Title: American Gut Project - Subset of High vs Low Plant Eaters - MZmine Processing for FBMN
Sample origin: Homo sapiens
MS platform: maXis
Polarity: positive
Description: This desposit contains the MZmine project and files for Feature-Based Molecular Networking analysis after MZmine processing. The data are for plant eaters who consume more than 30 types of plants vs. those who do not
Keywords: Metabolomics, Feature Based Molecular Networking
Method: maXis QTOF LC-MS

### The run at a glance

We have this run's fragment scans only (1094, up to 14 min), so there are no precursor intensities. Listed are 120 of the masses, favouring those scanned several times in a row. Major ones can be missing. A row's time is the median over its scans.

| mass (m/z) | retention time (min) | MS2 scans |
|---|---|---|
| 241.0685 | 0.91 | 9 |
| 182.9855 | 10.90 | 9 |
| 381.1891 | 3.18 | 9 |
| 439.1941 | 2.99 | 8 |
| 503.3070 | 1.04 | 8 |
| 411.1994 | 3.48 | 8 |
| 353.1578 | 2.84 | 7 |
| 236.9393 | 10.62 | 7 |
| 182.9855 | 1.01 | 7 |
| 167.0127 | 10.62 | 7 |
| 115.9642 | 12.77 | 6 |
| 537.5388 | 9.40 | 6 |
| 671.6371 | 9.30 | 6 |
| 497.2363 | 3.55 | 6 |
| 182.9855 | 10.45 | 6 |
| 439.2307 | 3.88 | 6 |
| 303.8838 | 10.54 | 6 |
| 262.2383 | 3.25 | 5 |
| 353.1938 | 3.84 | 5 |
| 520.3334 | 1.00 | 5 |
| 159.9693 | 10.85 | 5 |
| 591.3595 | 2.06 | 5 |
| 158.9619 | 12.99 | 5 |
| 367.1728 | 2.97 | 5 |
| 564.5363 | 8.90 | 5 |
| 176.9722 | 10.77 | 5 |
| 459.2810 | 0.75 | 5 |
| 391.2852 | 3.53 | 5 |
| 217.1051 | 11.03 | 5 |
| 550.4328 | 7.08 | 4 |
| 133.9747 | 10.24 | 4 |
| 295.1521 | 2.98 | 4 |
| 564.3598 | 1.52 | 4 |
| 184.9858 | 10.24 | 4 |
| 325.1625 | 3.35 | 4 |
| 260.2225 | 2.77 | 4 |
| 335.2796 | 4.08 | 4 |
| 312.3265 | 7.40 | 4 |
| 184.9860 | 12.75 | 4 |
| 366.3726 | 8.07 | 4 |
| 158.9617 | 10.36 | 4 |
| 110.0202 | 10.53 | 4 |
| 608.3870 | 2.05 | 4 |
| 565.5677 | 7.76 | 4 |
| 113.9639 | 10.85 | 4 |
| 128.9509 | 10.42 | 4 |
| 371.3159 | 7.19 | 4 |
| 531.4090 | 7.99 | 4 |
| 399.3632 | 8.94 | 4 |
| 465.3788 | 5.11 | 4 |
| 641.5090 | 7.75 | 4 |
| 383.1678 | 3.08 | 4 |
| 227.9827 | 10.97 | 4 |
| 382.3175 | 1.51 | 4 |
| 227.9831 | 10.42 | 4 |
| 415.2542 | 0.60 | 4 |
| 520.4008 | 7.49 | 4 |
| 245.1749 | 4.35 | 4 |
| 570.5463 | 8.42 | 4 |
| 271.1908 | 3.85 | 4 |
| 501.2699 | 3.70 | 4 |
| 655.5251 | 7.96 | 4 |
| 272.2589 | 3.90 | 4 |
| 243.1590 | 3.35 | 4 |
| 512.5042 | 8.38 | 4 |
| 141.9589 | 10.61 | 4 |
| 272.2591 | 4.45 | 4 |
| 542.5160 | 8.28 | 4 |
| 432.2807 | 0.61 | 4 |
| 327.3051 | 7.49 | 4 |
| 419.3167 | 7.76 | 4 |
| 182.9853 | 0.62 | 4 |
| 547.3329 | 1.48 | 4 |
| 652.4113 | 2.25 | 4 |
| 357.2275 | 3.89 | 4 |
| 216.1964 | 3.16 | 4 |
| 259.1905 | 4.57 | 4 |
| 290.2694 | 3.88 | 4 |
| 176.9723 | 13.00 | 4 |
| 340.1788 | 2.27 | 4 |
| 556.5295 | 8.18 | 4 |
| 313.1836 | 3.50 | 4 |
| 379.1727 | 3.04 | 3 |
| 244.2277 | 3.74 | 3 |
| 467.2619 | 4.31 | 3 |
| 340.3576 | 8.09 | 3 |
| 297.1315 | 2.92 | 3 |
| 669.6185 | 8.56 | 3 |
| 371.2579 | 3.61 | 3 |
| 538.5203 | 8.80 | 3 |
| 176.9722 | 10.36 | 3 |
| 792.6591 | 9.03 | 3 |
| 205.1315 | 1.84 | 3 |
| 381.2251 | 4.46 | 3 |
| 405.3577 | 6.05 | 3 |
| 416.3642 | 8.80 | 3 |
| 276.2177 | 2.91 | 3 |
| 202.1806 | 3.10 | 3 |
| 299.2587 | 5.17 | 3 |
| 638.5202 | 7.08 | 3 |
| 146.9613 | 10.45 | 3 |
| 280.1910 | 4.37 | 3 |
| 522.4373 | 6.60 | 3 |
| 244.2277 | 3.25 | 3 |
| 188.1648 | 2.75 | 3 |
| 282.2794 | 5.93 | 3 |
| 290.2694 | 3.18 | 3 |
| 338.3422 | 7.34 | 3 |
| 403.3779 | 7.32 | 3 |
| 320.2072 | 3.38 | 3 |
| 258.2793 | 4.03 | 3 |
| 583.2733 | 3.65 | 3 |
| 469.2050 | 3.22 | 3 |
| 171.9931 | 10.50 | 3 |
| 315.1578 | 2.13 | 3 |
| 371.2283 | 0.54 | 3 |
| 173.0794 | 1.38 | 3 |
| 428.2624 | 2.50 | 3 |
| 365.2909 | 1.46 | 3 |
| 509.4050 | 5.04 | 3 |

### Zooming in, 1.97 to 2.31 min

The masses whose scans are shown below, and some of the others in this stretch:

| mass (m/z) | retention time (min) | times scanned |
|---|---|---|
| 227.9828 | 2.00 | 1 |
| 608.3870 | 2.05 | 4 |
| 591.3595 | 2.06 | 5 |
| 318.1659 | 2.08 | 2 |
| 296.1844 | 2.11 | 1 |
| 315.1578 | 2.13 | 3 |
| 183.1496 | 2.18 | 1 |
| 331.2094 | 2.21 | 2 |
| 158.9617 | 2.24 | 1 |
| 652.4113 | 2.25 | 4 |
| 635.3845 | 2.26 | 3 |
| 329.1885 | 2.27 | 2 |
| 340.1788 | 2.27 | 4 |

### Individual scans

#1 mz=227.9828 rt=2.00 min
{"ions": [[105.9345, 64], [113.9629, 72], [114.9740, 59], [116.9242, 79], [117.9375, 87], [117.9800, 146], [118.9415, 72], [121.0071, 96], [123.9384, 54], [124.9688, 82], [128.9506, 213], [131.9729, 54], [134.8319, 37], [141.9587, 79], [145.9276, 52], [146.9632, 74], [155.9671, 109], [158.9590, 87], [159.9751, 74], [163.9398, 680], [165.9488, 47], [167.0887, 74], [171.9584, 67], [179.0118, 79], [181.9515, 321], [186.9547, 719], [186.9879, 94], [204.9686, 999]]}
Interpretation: Likely inorganic or metal-containing ion.

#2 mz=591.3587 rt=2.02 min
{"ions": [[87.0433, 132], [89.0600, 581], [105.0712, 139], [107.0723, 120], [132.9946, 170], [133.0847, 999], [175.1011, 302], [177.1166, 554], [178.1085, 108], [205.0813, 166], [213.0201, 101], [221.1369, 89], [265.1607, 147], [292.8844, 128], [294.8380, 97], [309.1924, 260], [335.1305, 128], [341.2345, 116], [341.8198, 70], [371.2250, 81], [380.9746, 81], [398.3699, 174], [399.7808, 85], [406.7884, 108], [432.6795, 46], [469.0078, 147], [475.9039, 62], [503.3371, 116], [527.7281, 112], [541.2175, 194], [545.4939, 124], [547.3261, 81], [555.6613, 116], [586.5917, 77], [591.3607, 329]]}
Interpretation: Composition C26H55O14+; not identified further. Some main peaks are unassigned, so the spectrum may be mixed.

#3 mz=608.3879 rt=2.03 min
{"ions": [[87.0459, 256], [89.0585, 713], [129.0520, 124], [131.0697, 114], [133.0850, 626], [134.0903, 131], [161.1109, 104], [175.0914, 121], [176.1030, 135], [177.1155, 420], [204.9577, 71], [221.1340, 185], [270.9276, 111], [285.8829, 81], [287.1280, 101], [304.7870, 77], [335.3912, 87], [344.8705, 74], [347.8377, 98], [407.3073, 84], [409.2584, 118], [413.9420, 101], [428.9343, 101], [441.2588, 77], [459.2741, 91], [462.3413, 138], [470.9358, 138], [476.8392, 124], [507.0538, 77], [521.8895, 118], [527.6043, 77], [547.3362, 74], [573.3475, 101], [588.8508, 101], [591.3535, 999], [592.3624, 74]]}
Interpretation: Best ion formula, uncertain: C26H58NO14+.

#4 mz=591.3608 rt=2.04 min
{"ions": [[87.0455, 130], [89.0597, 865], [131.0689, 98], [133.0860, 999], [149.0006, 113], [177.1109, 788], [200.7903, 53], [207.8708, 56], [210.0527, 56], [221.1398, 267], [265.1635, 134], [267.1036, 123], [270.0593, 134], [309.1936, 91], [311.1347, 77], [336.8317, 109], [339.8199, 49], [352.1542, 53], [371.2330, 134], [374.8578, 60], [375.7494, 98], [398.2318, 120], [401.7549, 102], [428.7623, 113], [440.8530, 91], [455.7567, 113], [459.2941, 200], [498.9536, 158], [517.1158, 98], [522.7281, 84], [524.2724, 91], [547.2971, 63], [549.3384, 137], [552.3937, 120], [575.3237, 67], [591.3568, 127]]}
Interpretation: Likely HO-PEG13-OH, OCCOCCOCCOCCOCCOCCOCCOCCOCCOCCOCCOCCOCCO (C26H54O14, [M+H]+). Class: Organooxygen compounds.
Ranked candidates for C26H54O14 [M+H]+: HO-PEG13-OH, OCCOCCOCCOCCOCCOCCOCCOCCOCCOCCOCCOCCOCCO, p=0.83; something else, p=0.17
Peaks: 591.3568 C26H55O14+ (precursor); 547.2971 C23H47O14+ (C3H8 lost); 459.2941 C24H43O8+; 311.1347 C12H23O9+; 265.1635 C12H25O6+ (piece *CCOCCOCCOCCOCCOCCO); 221.1398 C10H21O5+ (piece *CCOCCOCCOCCOCCO); 133.0860 C6H13O3+ (piece *CCOCCOCCO); 89.0597 C4H9O2+ (piece *CCOCCO)

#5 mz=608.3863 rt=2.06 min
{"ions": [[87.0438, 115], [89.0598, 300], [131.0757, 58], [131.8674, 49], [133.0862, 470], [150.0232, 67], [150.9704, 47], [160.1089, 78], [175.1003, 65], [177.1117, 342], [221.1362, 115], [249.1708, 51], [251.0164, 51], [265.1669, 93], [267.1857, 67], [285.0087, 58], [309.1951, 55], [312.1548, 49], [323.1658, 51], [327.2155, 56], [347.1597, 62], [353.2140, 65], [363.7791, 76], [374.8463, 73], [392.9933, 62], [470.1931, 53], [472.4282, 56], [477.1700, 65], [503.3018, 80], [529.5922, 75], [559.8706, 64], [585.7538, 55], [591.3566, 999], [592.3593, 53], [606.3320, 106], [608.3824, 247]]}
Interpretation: Comes out with scan 4, and the two masses fit one molecule, C26H54O14, as [M+H]+ there and [M+NH4]+ here. C26H54O14, seen as [M+NH4]+; assigned to HO-PEG13-OH, OCCOCCOCCOCCOCCOCCOCCOCCOCCOCCOCCOCCOCCO. Class: Organooxygen compounds.
Ranked candidates for C26H54O14 [M+NH4]+: HO-PEG13-OH, OCCOCCOCCOCCOCCOCCOCCOCCOCCOCCOCCOCCOCCO, p=1.00; something else, p=0.00
Peaks: 608.3824 C26H58NO14+ (precursor); 591.3566 C26H55O14+ (NH3 lost); 327.2155 C18H31O5+; 323.1658 C21H23O3+; 249.1708 C12H25O5+; 177.1117 C8H17O4+ (piece *CCOCCOCCOCCO); 133.0862 C6H13O3+ (piece *CCOCCOCCO); 89.0598 C4H9O2+ (piece *CCOCCO); 87.0438 C4H7O2+

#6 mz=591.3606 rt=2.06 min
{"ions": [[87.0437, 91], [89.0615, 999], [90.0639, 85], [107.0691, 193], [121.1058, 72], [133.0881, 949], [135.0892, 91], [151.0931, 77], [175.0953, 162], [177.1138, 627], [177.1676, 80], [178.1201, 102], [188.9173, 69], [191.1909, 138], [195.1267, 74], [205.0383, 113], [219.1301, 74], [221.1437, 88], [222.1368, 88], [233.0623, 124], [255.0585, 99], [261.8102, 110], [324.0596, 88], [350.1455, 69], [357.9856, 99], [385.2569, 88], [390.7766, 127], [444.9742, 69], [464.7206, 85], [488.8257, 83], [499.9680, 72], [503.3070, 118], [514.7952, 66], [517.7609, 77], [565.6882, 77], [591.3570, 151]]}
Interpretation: Composition C26H55O14+; not identified further. Some main peaks are unassigned, so the spectrum may be mixed.

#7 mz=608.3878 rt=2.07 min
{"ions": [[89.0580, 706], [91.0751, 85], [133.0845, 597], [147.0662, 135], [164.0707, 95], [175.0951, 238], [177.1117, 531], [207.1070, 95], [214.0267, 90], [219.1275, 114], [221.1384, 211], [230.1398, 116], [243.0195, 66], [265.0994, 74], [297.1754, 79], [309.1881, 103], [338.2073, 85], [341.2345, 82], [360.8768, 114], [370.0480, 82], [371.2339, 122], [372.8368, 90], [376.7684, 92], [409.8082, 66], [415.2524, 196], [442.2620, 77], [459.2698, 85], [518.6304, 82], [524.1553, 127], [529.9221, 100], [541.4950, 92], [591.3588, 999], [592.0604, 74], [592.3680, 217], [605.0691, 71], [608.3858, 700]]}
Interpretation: Appears at about the same time as scan 4, and together they fit one molecule, C26H54O14, as [M+H]+ there and [M+NH4]+ here. Likely HO-PEG13-OH, OCCOCCOCCOCCOCCOCCOCCOCCOCCOCCOCCOCCOCCO (C26H54O14, [M+NH4]+).

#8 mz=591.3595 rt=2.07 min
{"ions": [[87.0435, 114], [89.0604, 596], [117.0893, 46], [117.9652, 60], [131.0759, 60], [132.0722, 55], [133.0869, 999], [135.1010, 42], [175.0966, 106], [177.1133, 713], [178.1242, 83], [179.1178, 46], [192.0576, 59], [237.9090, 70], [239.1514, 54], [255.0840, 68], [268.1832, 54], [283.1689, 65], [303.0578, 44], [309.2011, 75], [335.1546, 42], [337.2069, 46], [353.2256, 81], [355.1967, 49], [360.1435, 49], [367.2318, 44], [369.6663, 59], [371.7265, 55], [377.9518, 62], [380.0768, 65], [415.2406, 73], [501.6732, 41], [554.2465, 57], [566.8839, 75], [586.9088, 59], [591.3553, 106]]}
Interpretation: Likely HO-PEG13-OH, OCCOCCOCCOCCOCCOCCOCCOCCOCCOCCOCCOCCOCCO (C26H54O14, [M+H]+). Class: Organooxygen compounds.
Ranked candidates for C26H54O14 [M+H]+: HO-PEG13-OH, OCCOCCOCCOCCOCCOCCOCCOCCOCCOCCOCCOCCOCCO, p=0.82; something else, p=0.18
Peaks: 591.3553 C26H55O14+ (precursor); 367.2318 C17H35O8+; 355.1967 C15H31O9+; 303.0578 C8H15O12+; 283.1689 C19H23O2+; 177.1133 C8H17O4+ (piece *CCOCCOCCOCCO); 175.0966 C8H15O4+; 135.1010 C6H15O3+ (piece *CCOCCOCCO); 133.0869 C6H13O3+ (piece *CCOCCOCCO); 89.0604 C4H9O2+ (piece *CCOCCO); 87.0435 C4H7O2+

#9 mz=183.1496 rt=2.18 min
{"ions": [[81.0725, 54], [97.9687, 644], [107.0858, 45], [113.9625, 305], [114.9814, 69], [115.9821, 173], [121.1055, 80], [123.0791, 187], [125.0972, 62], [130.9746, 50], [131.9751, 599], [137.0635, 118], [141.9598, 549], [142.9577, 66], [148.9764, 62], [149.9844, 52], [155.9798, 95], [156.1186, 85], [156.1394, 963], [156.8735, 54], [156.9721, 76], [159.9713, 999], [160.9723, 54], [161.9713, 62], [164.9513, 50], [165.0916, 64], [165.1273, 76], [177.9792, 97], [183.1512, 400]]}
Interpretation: Likely inorganic or metal-containing ion. This scan alone may not settle the call.

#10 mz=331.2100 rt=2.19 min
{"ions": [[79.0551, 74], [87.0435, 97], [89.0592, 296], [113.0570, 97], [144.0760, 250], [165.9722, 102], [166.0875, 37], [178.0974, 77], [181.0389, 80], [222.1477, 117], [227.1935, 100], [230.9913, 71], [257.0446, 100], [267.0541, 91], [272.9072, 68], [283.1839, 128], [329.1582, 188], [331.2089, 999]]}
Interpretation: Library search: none. Formula: undetermined. Low-mass fragments fit 144.0760 C5H10N3O2+, 89.0592 C4H9O2+, 87.0435 C4H7O2+, 79.0551 C6H7+. Commonly read as 89.0592 (polyethylene glycol unit), though other structures fit.

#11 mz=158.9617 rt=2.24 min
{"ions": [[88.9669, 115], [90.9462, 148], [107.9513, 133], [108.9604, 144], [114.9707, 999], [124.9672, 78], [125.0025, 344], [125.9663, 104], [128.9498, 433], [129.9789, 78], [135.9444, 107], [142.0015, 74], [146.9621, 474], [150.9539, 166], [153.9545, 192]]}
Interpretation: Likely salt cluster ion.

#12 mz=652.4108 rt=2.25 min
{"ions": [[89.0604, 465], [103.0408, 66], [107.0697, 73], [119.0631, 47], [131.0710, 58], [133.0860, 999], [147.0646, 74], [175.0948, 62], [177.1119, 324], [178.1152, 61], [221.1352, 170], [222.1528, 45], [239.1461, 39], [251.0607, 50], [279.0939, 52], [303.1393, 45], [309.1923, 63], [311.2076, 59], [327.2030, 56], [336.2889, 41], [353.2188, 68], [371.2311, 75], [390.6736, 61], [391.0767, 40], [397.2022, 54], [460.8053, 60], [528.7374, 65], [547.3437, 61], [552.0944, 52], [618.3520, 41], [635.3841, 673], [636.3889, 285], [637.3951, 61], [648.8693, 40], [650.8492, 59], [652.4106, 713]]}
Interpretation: Likely HO-PEG14-OH, OCCOCCOCCOCCOCCOCCOCCOCCOCCOCCOCCOCCOCCOCCO (C28H58O15, [M+NH4]+). Class: Organooxygen compounds.
Ranked candidates for C28H58O15 [M+NH4]+: HO-PEG14-OH, OCCOCCOCCOCCOCCOCCOCCOCCOCCOCCOCCOCCOCCOCCO, p=0.78; something else, p=0.22
Peaks: 652.4106 C28H62NO15+ (precursor); 635.3841 C28H59O15+ (NH3 lost); 353.2188 C16H33O8+ (piece *CCOCCOCCOCCOCCOCCOCCOCCO); 336.2889 C21H38NO2+; 327.2030 C14H31O8+ (piece *OCCOCCOCCOCCOCCOCCOCCO); 311.2076 C14H31O7+ (piece *CCOCCOCCOCCOCCOCCOCCO); 309.1923 C14H29O7+ (piece *CCOCCOCCOCCOCCOCCOCCO); 303.1393 C21H19O2+; 177.1119 C8H17O4+ (piece *CCOCCOCCOCCO); 147.0646 C6H11O4+; 133.0860 C6H13O3+ (piece *CCOCCOCCO); 131.0710 C6H11O3+; 107.0697 C4H11O3+ (piece *OCCOCCO); 89.0604 C4H9O2+ (piece *CCOCCO)

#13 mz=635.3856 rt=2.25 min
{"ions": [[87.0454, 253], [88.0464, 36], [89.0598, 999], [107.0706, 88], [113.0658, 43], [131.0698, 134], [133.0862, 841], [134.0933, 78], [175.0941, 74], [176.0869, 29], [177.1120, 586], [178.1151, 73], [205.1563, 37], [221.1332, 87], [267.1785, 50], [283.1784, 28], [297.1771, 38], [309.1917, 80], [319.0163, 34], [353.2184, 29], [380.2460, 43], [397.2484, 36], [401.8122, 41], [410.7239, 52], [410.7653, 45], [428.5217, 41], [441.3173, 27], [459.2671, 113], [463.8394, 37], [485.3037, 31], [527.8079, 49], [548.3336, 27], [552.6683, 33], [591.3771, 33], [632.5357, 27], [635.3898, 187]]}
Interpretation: Elutes with scan 12, and the two masses fit one molecule, C28H58O15, as [M+NH4]+ there and [M+H]+ here. Likely HO-PEG14-OH, OCCOCCOCCOCCOCCOCCOCCOCCOCCOCCOCCOCCOCCOCCO (C28H58O15, [M+H]+). Class: Organooxygen compounds.
Ranked candidates for C28H58O15 [M+H]+: HO-PEG14-OH, OCCOCCOCCOCCOCCOCCOCCOCCOCCOCCOCCOCCOCCOCCO, p=0.78; something else, p=0.22
Peaks: 635.3898 C28H59O15+ (precursor); 309.1917 C14H29O7+ (piece *CCOCCOCCOCCOCCOCCOCCO); 221.1332 C17H17+; 177.1120 C8H17O4+ (piece *CCOCCOCCOCCO); 133.0862 C6H13O3+ (piece *CCOCCOCCO); 131.0698 C6H11O3+; 107.0706 C4H11O3+ (piece *OCCOCCO); 89.0598 C4H9O2+ (piece *CCOCCO)

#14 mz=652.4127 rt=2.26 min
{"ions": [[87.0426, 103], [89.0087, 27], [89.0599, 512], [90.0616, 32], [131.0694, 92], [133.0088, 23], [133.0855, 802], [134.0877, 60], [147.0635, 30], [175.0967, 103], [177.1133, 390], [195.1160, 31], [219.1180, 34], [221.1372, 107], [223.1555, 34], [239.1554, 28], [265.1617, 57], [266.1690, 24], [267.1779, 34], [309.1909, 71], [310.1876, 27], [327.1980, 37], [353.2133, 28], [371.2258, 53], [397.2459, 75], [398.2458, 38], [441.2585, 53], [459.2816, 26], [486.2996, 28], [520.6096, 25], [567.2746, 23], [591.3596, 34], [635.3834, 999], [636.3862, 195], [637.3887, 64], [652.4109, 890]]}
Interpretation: Likely HO-PEG14-OH, OCCOCCOCCOCCOCCOCCOCCOCCOCCOCCOCCOCCOCCOCCO (C28H58O15, [M+NH4]+). Class: Organooxygen compounds.
Ranked candidates for C28H58O15 [M+NH4]+: HO-PEG14-OH, OCCOCCOCCOCCOCCOCCOCCOCCOCCOCCOCCOCCOCCOCCO, p=0.84; something else, p=0.16
Peaks: 652.4109 C28H62NO15+ (precursor); 635.3834 C28H59O15+ (NH3 lost); 371.2258 C16H35O9+ (piece *OCCOCCOCCOCCOCCOCCOCCOCCO); 309.1909 C14H29O7+ (piece *CCOCCOCCOCCOCCOCCOCCO); 221.1372 C10H21O5+ (piece *CCOCCOCCOCCOCCO); 177.1133 C8H17O4+ (piece *CCOCCOCCOCCO); 175.0967 C8H15O4+; 133.0855 C6H13O3+ (piece *CCOCCOCCO); 131.0694 C6H11O3+; 89.0599 C4H9O2+ (piece *CCOCCO)

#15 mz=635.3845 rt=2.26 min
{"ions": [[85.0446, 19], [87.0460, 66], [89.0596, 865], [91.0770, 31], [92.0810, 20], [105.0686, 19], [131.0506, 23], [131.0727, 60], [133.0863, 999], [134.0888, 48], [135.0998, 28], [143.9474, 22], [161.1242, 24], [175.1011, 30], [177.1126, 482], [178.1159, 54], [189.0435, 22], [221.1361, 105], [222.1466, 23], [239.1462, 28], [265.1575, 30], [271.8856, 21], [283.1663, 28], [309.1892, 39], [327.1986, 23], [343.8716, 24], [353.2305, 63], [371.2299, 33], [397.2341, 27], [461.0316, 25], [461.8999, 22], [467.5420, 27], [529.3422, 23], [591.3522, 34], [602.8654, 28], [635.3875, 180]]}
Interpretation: Comes out with scan 12, and together they fit one molecule, C28H58O15, as [M+NH4]+ there and [M+H]+ here. Likely HO-PEG14-OH, OCCOCCOCCOCCOCCOCCOCCOCCOCCOCCOCCOCCOCCOCCO (C28H58O15, [M+H]+). Class: Organooxygen compounds.
Ranked candidates for C28H58O15 [M+H]+: HO-PEG14-OH, OCCOCCOCCOCCOCCOCCOCCOCCOCCOCCOCCOCCOCCOCCO, p=0.79; something else, p=0.21
Peaks: 635.3875 C28H59O15+ (precursor); 177.1126 C8H17O4+ (piece *CCOCCOCCOCCO); 133.0863 C6H13O3+ (piece *CCOCCOCCO); 89.0596 C4H9O2+ (piece *CCOCCO)

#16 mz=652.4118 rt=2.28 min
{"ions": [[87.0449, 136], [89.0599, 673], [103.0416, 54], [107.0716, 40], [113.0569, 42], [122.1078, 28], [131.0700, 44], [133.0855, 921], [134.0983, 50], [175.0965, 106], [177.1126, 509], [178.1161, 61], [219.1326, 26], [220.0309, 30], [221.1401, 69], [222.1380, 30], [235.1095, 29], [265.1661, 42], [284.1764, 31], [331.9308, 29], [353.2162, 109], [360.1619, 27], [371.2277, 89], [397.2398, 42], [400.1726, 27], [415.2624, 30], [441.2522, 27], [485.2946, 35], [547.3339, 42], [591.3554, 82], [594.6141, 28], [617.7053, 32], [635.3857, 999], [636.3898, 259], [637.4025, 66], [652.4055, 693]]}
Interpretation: C28H58O15, [M+NH4]+: HO-PEG14-OH or an isomer (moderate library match). OCCOCCOCCOCCOCCOCCOCCOCCOCCOCCOCCOCCOCCOCCO.
Peaks: 652.4055 C28H62NO15+ (precursor); 635.3857 C28H59O15+ (NH3 lost); 353.2162 C16H33O8+; 177.1126 C8H17O4+; 175.0965 C8H15O4+; 133.0855 C6H13O3+; 131.0700 C6H11O3+; 89.0599 C4H9O2+; 87.0449 C4H7O2+

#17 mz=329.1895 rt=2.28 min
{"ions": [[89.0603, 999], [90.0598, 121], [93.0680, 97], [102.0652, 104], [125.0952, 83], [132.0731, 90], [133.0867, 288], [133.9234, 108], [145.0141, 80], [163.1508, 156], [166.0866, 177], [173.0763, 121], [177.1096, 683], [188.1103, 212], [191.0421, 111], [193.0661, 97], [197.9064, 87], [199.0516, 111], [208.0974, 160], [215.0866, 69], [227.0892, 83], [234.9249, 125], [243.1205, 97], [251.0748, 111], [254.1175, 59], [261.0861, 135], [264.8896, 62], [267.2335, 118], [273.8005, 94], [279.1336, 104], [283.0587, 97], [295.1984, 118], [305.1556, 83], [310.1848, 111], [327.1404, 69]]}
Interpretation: Best ion formula, uncertain: C16H29N2O3S+. Some main peaks are unassigned, so the spectrum may be mixed.

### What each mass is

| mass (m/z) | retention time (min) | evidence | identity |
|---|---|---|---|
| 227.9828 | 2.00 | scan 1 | probably an inorganic or metal-containing ion |
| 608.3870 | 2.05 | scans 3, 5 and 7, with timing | probably [M+NH4]+ of the molecule that gives 591.3595 (likely HO-PEG13-OH), usually a lab contaminant |
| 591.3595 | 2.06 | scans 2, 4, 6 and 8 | likely HO-PEG13-OH, C26H54O14 [M+H]+, usually a lab contaminant |
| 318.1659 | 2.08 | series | likely a PEG-type polymer or detergent, in a series with steps of C2H4O |
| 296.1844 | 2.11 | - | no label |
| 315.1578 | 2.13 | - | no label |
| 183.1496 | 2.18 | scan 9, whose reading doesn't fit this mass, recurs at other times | no label (perhaps background, or a peak's tail) |
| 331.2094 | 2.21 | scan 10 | no label |
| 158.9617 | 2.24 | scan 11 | probably a salt cluster ion |
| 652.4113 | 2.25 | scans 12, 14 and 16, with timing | probably [M+NH4]+ of the molecule that gives 635.3845 (likely HO-PEG14-OH), usually a lab contaminant |
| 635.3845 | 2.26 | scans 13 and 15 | likely HO-PEG14-OH, C28H58O15 [M+H]+, usually a lab contaminant |
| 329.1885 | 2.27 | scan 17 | tentatively C16H29N2O3S+ (the spectrum may be mixed) |
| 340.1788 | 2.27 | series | likely a PEG-type polymer or detergent, in a series with steps of C2H4O |

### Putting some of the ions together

- At 2.06 min, 2 masses probably come from one molecule, likely HO-PEG13-OH (C26H54O14), usually a lab contaminant: 591.3595 [M+H]+ and 608.3870 [M+NH4]+.
- At 2.26 min, 2 masses probably come from one molecule, likely HO-PEG14-OH (C28H58O15), usually a lab contaminant: 635.3845 [M+H]+ and 652.4113 [M+NH4]+.